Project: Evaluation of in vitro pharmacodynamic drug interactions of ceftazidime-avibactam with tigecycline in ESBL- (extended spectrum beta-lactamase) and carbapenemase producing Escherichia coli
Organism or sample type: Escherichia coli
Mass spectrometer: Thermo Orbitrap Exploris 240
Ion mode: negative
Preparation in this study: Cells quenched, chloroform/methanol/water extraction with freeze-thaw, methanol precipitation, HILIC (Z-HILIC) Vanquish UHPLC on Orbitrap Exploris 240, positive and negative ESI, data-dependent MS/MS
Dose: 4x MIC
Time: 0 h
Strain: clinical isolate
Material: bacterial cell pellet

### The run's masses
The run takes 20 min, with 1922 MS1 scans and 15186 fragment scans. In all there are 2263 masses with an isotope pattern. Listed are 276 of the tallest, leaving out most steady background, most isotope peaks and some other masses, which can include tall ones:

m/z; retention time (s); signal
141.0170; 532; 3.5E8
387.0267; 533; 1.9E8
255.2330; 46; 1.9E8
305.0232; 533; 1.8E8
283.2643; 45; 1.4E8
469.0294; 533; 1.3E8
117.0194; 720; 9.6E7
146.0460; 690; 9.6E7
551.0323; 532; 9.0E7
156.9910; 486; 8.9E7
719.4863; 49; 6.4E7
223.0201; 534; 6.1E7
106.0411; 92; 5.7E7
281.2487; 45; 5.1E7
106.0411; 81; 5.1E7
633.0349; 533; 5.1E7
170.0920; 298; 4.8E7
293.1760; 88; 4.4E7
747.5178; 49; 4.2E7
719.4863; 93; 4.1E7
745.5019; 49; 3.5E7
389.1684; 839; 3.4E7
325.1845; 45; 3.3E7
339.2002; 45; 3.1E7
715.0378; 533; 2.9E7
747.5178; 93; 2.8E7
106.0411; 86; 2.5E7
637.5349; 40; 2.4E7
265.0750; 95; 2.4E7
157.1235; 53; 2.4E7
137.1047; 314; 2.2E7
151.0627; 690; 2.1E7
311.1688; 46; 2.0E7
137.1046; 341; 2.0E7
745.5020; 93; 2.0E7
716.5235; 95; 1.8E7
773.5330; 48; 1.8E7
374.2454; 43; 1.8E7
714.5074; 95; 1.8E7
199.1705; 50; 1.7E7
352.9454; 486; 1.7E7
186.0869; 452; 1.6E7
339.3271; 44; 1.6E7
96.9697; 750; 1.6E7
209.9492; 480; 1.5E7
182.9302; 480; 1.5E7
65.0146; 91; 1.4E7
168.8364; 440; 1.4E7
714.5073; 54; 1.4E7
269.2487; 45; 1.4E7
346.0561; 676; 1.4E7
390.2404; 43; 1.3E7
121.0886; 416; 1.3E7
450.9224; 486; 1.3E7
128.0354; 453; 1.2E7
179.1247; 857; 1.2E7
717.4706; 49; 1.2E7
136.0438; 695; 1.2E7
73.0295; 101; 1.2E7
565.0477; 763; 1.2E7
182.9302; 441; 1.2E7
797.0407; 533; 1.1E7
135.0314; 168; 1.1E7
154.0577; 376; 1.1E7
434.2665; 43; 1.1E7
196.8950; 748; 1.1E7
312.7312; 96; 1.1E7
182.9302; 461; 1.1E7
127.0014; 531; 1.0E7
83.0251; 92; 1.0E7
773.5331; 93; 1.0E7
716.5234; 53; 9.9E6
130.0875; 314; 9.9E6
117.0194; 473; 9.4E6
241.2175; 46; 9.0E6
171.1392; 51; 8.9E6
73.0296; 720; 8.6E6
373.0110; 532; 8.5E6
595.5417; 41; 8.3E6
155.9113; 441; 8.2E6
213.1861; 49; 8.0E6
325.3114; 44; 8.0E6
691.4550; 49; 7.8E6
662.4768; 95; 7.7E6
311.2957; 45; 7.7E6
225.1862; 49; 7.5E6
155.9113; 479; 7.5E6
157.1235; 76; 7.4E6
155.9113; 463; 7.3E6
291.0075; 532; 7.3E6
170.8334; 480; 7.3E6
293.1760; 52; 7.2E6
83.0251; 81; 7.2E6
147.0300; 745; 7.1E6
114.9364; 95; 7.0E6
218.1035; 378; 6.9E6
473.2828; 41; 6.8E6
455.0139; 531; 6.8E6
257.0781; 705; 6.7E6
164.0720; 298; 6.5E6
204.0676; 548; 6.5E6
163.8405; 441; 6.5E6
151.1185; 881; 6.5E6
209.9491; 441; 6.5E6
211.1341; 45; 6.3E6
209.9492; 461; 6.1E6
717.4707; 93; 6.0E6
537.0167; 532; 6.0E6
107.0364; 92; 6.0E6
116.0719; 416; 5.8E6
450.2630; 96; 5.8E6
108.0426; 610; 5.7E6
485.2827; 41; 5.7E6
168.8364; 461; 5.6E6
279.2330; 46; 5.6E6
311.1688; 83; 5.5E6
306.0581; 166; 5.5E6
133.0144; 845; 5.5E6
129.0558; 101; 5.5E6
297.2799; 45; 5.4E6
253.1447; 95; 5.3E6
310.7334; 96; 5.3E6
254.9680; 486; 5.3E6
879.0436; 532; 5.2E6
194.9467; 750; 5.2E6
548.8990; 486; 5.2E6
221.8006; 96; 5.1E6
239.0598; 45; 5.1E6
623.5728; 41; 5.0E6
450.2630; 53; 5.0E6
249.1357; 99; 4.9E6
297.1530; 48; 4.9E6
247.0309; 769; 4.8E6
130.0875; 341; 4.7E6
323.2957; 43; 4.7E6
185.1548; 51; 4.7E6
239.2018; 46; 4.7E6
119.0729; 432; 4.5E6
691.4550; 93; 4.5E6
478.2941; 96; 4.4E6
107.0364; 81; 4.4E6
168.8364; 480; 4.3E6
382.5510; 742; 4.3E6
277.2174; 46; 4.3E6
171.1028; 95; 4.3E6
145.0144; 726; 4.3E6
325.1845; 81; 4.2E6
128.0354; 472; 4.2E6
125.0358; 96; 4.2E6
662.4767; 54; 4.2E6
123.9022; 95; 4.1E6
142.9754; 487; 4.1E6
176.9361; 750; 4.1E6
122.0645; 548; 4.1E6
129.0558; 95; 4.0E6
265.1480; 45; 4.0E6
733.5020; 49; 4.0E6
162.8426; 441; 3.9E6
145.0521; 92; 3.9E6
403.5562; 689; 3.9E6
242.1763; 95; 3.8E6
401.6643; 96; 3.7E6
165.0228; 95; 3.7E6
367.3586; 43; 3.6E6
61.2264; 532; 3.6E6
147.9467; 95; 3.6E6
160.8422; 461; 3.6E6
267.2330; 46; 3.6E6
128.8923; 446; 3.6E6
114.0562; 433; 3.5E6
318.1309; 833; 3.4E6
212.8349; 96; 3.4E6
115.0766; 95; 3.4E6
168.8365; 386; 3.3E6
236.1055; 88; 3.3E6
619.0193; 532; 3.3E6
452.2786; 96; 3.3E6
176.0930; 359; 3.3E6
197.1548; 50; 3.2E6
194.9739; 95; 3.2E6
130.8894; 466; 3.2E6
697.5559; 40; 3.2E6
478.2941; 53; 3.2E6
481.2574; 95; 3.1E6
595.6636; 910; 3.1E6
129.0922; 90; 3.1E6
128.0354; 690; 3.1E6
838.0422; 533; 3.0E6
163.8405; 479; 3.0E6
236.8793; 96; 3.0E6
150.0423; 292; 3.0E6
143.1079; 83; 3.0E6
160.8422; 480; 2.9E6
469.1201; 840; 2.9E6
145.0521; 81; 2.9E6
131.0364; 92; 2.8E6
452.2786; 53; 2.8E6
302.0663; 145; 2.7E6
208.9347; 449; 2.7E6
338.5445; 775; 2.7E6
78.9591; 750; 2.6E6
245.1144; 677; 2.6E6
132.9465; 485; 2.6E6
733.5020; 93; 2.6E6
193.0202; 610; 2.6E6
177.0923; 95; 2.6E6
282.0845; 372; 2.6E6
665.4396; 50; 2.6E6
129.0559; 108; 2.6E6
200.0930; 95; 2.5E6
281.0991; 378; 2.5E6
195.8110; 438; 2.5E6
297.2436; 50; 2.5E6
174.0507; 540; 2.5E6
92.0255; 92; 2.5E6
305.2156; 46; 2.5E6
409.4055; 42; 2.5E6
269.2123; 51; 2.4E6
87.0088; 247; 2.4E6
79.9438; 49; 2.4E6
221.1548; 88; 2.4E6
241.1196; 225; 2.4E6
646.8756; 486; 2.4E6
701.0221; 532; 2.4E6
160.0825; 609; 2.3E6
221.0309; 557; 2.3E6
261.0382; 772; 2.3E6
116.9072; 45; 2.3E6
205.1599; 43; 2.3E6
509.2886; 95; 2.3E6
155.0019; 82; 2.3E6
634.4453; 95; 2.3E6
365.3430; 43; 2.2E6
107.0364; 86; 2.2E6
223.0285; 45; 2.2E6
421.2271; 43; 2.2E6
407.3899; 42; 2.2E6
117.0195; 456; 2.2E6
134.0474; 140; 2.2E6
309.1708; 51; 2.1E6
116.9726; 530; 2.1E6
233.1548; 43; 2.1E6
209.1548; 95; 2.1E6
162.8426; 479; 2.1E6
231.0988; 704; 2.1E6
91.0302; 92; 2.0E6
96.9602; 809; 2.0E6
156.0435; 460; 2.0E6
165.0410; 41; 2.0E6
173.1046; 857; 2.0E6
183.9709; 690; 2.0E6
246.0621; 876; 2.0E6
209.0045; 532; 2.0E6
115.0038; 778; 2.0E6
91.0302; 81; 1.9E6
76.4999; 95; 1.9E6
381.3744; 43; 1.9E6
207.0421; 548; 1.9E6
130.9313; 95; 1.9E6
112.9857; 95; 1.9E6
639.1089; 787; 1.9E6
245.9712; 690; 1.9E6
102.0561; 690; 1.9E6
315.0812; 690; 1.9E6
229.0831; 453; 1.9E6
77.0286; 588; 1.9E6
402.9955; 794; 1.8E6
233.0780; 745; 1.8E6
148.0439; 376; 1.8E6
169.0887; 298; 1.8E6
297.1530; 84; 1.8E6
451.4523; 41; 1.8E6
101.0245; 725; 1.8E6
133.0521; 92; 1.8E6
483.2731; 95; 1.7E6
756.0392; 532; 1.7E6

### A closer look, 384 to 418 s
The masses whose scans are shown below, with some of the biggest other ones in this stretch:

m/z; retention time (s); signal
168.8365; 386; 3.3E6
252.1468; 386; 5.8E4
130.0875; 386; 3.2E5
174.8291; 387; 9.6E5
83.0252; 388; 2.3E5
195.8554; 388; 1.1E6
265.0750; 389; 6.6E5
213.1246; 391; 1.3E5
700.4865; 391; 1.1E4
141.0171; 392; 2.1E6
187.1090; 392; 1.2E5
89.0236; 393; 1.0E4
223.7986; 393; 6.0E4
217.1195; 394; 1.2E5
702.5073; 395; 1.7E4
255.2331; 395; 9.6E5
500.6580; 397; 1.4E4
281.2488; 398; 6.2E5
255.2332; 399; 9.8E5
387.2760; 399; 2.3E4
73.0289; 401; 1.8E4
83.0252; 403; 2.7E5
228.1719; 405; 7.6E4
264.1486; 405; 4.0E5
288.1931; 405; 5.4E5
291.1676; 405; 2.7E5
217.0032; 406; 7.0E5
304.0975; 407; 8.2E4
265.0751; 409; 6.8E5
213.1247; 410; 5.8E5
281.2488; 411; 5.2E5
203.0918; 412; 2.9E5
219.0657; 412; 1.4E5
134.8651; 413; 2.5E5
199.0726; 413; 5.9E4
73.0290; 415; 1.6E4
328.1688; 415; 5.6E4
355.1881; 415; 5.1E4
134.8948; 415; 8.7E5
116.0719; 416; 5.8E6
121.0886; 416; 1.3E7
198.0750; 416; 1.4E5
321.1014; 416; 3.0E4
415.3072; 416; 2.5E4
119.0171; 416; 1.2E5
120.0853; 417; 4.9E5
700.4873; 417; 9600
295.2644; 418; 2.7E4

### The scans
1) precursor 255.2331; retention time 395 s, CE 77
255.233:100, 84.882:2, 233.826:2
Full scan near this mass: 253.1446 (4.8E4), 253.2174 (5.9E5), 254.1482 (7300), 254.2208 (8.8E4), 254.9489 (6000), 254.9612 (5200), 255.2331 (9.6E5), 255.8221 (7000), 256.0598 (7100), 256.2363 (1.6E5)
Ion formula C16H31O2-; adduct and structure open. A better scan would help confirm this.

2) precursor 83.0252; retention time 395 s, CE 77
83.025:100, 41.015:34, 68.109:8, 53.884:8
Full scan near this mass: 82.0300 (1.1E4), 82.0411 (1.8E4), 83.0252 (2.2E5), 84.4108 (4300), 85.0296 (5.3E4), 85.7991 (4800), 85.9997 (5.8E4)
Mass differences fit C2H2O to 41.015. Likely formula C3H4N2O ([M-H]-, ion C3H3N2O-). A better scan would help confirm this.
Ranked candidates for C3H4N2O [M-H]-:
N-cyanoacetamide, CC(=O)NC#N (0.43)
something else (0.57)

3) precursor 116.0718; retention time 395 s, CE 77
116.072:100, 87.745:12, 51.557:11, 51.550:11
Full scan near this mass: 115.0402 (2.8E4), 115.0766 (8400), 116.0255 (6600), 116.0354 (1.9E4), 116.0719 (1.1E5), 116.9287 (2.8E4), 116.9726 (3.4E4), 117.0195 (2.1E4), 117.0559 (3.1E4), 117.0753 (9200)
Ion formula C5H10NO2-; adduct and structure open. A better scan would help confirm this.

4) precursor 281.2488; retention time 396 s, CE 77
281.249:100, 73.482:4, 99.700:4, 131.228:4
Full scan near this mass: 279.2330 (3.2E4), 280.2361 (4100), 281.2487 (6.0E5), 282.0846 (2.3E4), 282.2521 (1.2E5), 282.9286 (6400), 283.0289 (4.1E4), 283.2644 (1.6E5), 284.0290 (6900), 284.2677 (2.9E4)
Ion formula C18H33O2-; adduct and structure open. A better scan would help confirm this.

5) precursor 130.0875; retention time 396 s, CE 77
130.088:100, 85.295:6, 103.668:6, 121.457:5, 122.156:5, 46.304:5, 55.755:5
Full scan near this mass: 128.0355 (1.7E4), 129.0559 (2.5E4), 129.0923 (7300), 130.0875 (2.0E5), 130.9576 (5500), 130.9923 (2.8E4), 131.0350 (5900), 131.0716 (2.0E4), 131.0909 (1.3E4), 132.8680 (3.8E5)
Ion formula C6H12NO2-; adduct and structure open. A better scan would help confirm this.

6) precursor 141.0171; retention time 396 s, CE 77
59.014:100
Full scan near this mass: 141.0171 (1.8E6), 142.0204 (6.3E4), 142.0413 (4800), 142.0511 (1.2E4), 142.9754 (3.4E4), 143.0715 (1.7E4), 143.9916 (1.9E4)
Tentative composition C4H6NaO4-. This ion alone may not settle the call.

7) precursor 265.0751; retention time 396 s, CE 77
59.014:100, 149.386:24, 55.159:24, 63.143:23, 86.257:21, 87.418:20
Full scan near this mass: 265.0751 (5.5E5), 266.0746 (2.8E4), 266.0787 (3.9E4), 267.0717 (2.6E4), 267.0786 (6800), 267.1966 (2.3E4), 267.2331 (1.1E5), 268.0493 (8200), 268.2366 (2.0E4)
Tentative composition C10H17O6S-. A better scan would help confirm this. Some main peaks are unassigned, so the spectrum may be mixed.

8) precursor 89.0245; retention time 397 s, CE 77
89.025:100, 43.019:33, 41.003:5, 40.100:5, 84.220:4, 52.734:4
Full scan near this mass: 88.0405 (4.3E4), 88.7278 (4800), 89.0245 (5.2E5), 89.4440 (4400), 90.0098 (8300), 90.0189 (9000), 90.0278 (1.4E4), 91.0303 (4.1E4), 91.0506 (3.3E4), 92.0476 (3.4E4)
Mass differences fit CH2O2 to 43.019. Ion formula C3H5O3-; adduct and structure open.

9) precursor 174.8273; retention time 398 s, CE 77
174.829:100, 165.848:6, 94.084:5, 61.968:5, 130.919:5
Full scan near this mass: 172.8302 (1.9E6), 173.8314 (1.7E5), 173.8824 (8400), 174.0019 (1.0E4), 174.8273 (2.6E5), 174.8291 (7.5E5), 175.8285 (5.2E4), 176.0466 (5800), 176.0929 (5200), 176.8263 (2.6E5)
Reads as inorganic or metal-containing ion.

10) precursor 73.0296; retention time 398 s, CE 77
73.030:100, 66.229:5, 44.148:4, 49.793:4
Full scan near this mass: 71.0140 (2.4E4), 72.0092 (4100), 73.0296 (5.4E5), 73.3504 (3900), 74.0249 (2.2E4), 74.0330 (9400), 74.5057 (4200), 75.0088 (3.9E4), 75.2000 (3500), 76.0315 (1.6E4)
Tentative composition C3H5O2-. A better scan would help confirm this.

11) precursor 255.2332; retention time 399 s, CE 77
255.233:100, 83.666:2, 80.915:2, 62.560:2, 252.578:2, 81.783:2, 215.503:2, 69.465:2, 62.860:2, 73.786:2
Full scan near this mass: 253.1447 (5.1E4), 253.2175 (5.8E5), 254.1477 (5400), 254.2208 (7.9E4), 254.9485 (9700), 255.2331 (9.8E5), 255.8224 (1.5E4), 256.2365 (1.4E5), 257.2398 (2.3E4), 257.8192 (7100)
Ion formula C16H31O2-; adduct and structure open. A better scan would help confirm this.

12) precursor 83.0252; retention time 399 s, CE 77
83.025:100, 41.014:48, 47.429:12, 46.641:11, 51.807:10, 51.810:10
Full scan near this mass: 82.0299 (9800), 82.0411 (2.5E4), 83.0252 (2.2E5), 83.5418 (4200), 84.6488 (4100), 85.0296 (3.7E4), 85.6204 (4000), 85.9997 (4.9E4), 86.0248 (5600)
Mass differences fit C2H2O to 41.014. Ion formula C3H3N2O-; adduct and structure open. A better scan would help confirm this.
Ranked candidates for C3H4N2O [M-H]-:
1,3-Dihydroimidazol-2-one, O=c1[nH]cc[nH]1 (0.27)
Cyanoacetamide, N#CCC(N)=O (0.06)
4H-1,3-oxazol-5-imine, N=C1CN=CO1 (0.04)
something else (0.63)

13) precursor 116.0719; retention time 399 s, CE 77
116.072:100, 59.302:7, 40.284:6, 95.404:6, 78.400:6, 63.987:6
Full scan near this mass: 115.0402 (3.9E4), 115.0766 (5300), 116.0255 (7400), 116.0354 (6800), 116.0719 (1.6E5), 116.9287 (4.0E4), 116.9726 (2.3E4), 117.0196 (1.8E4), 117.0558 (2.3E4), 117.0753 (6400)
Ion formula C5H10NO2-; adduct and structure open. A better scan would help confirm this.

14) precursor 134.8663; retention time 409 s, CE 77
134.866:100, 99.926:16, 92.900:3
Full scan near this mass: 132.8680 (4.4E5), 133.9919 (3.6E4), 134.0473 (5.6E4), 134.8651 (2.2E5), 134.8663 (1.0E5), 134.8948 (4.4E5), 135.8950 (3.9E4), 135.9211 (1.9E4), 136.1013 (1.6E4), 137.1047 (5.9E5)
Reads as inorganic or metal-containing ion. A better scan would help confirm this. The spectrum may be mixed.

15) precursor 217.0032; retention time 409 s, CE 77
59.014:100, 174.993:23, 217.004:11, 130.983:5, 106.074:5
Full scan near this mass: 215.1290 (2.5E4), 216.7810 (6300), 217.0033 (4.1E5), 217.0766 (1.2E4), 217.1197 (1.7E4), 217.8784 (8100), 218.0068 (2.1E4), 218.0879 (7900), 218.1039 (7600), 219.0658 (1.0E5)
Mass differences fit C2H2O to 174.993. Tentative composition C4H9O8S-. This ion alone may not settle the call.

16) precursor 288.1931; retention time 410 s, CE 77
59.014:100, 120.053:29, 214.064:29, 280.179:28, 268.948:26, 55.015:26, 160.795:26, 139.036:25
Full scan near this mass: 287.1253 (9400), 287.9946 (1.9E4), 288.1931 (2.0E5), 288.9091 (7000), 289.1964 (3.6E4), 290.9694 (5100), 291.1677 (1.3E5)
Tentative composition C13H26N3O4-. A better scan would help confirm this. Some main peaks are unassigned, so the spectrum may be mixed.

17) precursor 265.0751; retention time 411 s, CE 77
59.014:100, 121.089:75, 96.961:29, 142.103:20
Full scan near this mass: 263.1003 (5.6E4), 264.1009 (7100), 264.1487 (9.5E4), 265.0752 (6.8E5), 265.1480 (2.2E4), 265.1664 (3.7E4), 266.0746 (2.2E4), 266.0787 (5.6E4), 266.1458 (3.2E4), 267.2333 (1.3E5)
Likely formula C10H18O6S ([M-H]-, ion C10H17O6S-). A better scan would help confirm this.

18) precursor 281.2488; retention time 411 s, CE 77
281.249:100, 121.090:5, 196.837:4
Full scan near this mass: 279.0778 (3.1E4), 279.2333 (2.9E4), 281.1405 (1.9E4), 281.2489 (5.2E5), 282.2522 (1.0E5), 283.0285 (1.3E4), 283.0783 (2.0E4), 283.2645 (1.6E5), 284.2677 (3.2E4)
Ion formula C18H33O2-; adduct and structure open. A better scan would help confirm this.

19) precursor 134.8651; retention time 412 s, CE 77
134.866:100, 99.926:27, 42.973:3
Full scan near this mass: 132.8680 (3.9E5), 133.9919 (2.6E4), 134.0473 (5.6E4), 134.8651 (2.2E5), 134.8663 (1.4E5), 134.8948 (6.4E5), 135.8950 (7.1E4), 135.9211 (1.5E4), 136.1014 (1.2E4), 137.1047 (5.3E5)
Reads as inorganic or metal-containing ion. A better scan would help confirm this. The spectrum may be mixed.

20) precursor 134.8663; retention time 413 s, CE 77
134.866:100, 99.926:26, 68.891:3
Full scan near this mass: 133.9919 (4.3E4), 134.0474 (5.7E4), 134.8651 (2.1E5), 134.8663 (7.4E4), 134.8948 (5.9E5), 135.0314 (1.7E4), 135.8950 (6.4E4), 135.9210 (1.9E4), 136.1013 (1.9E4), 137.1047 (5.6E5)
Reads as inorganic or metal-containing ion. A better scan would help confirm this. The spectrum may be mixed.

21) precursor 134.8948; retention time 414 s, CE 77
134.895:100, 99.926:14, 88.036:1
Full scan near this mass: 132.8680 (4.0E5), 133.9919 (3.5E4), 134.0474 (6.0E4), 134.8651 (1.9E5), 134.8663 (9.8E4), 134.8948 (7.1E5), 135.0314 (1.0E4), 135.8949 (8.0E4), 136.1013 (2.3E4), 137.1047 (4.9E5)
Reads as inorganic or metal-containing ion. A better scan would help confirm this.

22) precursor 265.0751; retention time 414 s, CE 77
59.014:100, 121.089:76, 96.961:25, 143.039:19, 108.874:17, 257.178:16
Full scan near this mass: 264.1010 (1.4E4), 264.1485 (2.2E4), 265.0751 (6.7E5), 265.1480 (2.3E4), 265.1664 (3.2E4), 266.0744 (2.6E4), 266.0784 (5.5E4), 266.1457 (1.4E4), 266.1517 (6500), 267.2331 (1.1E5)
Tentative composition C10H17O6S-. A better scan would help confirm this.

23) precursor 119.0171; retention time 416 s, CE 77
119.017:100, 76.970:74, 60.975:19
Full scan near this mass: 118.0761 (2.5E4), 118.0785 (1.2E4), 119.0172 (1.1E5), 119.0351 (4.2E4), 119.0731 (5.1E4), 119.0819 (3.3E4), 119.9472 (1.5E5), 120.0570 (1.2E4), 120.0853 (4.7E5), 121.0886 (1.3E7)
Mass differences fit C3H6 to 76.970. Tentative composition C4H7O2S-. The spectrum may be mixed.

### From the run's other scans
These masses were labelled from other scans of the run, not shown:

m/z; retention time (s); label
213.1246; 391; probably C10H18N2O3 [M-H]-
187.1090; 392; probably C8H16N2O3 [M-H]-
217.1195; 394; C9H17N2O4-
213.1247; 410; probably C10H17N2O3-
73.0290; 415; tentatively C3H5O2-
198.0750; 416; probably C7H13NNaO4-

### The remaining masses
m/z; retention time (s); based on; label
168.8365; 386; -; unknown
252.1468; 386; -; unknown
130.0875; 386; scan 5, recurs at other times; probably C6H12NO2- (perhaps background, or a peak's tail)
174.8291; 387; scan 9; probably an inorganic or metal-containing ion
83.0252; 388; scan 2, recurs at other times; probably C3H4N2O [M-H]- (perhaps background, or a peak's tail)
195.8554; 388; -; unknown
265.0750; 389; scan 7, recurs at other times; tentatively C10H17O6S- (the spectrum may be mixed) (perhaps background, or a peak's tail)
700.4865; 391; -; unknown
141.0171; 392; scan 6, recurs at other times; tentatively C4H6NaO4- (perhaps background, or a peak's tail)
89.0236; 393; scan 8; C3H5O3-
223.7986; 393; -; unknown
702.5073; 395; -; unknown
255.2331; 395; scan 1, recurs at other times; probably C16H31O2- (perhaps background, or a peak's tail)
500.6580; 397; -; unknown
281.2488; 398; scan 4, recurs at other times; probably C18H33O2- (perhaps background, or a peak's tail)
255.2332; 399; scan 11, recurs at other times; probably C16H31O2- (perhaps background, or a peak's tail)
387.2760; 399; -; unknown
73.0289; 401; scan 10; tentatively C3H5O2-
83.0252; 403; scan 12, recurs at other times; probably C3H3N2O- (perhaps background, or a peak's tail)
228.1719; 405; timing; probably [M-H]- of the molecule that gives 288.1931 (tentatively C11H23N3O2)
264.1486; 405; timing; probably [M+Cl]- of the molecule that gives 288.1931 (tentatively C11H23N3O2)
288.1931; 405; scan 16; tentatively C13H26N3O4- (the spectrum may be mixed), which with 228.1719, 264.1486 and 291.1676 fits [M+CH3COO]- of C11H23N3O2
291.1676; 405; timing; probably [M+NO3]- of the molecule that gives 288.1931 (tentatively C11H23N3O2)
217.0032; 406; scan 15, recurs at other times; tentatively C4H9O8S- (perhaps background, or a peak's tail)
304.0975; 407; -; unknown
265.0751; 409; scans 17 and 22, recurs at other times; probably C10H18O6S [M-H]- (perhaps background, or a peak's tail)
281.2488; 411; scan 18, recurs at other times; probably C18H33O2- (perhaps background, or a peak's tail)
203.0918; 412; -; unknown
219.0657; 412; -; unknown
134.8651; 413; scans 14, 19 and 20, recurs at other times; probably an inorganic or metal-containing ion (perhaps background, or a peak's tail)
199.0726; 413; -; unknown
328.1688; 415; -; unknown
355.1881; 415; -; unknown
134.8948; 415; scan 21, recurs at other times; probably an inorganic or metal-containing ion (perhaps background, or a peak's tail)
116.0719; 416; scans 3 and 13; probably C5H10NO2-
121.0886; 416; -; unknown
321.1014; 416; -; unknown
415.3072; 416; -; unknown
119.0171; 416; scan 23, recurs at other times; tentatively C4H7O2S- (the spectrum may be mixed) (perhaps background, or a peak's tail)
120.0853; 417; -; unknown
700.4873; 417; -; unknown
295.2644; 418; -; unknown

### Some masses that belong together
- At 405 s, 4 masses probably come from one molecule, C11H23N3O2: 288.1931 [M+CH3COO]-, 228.1719 [M-H]-, 264.1486 [M+Cl]- and 291.1676 [M+NO3]-.